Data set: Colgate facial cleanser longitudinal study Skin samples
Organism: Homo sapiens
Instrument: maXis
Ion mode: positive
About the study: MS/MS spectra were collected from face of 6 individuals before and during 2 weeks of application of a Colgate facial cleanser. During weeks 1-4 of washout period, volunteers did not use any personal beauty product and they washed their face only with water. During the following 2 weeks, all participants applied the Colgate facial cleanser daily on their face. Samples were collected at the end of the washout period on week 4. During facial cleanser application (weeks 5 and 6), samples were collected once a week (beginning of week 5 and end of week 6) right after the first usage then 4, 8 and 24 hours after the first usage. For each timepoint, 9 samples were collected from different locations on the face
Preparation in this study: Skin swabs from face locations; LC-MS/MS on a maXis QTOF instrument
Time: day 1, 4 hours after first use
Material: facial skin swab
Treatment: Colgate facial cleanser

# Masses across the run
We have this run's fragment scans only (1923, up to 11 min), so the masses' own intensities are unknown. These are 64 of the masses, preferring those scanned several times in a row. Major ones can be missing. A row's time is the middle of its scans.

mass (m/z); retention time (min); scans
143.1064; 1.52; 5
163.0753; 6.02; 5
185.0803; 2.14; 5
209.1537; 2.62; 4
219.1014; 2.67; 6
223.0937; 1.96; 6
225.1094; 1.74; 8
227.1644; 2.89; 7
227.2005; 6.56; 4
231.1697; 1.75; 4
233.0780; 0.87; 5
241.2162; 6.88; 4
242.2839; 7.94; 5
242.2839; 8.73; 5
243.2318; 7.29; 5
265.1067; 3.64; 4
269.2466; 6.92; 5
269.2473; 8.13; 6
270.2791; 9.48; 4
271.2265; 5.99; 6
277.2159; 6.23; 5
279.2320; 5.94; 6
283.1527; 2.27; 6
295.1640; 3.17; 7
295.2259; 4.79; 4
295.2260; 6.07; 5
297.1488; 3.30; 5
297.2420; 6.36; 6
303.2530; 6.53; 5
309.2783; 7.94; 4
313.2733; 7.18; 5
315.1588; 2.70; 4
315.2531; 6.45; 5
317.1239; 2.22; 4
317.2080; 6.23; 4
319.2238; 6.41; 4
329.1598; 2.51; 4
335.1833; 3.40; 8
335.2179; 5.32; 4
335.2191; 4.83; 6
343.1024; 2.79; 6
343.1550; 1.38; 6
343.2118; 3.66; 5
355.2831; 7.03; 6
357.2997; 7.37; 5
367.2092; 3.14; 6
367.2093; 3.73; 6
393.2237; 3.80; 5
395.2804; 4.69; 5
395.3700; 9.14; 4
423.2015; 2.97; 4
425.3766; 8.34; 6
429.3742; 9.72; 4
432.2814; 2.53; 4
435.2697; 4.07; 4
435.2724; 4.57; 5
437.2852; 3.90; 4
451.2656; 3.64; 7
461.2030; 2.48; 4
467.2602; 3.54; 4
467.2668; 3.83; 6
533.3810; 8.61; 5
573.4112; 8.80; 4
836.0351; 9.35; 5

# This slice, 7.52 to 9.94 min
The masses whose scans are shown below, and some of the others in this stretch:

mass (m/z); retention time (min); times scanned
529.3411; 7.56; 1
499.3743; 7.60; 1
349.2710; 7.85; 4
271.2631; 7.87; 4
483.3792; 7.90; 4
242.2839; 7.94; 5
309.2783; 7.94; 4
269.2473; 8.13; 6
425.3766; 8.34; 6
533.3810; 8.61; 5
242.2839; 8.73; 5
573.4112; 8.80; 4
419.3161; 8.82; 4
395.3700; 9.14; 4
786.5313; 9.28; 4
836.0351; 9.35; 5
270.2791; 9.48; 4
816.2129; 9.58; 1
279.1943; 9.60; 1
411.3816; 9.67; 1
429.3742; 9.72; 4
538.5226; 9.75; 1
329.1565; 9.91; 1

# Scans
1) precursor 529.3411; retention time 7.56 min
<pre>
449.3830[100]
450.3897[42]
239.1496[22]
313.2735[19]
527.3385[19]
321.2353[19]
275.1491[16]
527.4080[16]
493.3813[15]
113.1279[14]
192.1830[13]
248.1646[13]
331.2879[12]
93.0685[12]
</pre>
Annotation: Tentative composition C25H53O9S+. This scan alone may not settle the call.

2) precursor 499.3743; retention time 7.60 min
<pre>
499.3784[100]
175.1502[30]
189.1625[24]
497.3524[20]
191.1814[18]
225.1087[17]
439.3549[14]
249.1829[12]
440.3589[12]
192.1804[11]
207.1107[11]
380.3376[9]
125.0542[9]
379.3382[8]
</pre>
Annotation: Tentative composition C32H51O4+. This scan alone may not settle the call.

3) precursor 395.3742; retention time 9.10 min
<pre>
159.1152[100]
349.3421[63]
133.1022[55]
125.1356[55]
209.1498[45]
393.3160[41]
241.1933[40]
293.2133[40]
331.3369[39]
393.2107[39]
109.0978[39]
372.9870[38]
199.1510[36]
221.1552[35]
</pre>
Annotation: Low-mass fragments fit 133.1022 C10H13+.

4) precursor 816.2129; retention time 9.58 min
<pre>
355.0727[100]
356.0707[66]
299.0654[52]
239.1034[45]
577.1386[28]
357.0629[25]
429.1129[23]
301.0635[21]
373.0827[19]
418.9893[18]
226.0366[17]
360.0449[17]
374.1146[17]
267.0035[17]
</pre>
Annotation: Reads as siloxane background ion. This scan alone may not settle the call.

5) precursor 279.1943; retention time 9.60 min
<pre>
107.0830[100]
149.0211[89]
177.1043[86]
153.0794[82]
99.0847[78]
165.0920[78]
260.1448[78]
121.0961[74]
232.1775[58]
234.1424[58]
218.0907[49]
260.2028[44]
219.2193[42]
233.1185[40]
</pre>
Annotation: Tentative composition C17H27O3+. This scan alone may not settle the call. Much of the strong signal is not assigned to this ion.

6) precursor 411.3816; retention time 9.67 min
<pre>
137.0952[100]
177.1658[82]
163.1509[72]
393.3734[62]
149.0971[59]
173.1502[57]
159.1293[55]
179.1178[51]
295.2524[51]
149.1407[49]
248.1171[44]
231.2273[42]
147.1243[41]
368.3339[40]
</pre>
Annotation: Precursor loses H2O to 393.3734. Low-mass fragments fit 149.1407 C5H17N4O+, 149.0971 C10H13O+, 147.1243 C5H15N4O+.

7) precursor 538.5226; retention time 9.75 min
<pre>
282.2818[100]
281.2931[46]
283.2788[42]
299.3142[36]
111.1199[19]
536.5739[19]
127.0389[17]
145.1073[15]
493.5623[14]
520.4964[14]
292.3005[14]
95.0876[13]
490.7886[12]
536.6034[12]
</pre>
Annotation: Composition C34H68NO3+; not identified further. This scan alone may not settle the call.

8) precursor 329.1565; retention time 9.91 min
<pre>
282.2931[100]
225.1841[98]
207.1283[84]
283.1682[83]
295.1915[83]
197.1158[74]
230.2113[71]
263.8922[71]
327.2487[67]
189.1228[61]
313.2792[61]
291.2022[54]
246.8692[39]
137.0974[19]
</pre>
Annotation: Precursor loses C5H8O4 to 197.1158. Low-mass fragments fit 137.0974 C9H13O+.

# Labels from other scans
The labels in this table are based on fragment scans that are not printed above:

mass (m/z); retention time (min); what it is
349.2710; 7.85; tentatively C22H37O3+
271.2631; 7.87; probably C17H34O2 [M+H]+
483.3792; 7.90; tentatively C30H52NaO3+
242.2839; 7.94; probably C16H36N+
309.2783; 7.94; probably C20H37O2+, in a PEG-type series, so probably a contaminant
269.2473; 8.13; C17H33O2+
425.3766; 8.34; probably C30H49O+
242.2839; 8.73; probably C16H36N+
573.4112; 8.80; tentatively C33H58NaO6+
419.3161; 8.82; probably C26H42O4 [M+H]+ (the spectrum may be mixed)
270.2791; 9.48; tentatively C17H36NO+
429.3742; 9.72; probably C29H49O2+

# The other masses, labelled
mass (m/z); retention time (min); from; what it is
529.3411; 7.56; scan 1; tentatively C25H53O9S+
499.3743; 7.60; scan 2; tentatively C32H51O4+
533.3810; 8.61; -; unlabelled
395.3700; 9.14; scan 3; unlabelled
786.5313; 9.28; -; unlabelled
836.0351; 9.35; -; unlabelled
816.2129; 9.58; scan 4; probably a siloxane background ion
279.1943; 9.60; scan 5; tentatively C17H27O3+ (the spectrum may be mixed)
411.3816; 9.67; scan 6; unlabelled
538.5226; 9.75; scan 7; probably C34H68NO3+
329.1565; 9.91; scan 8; unlabelled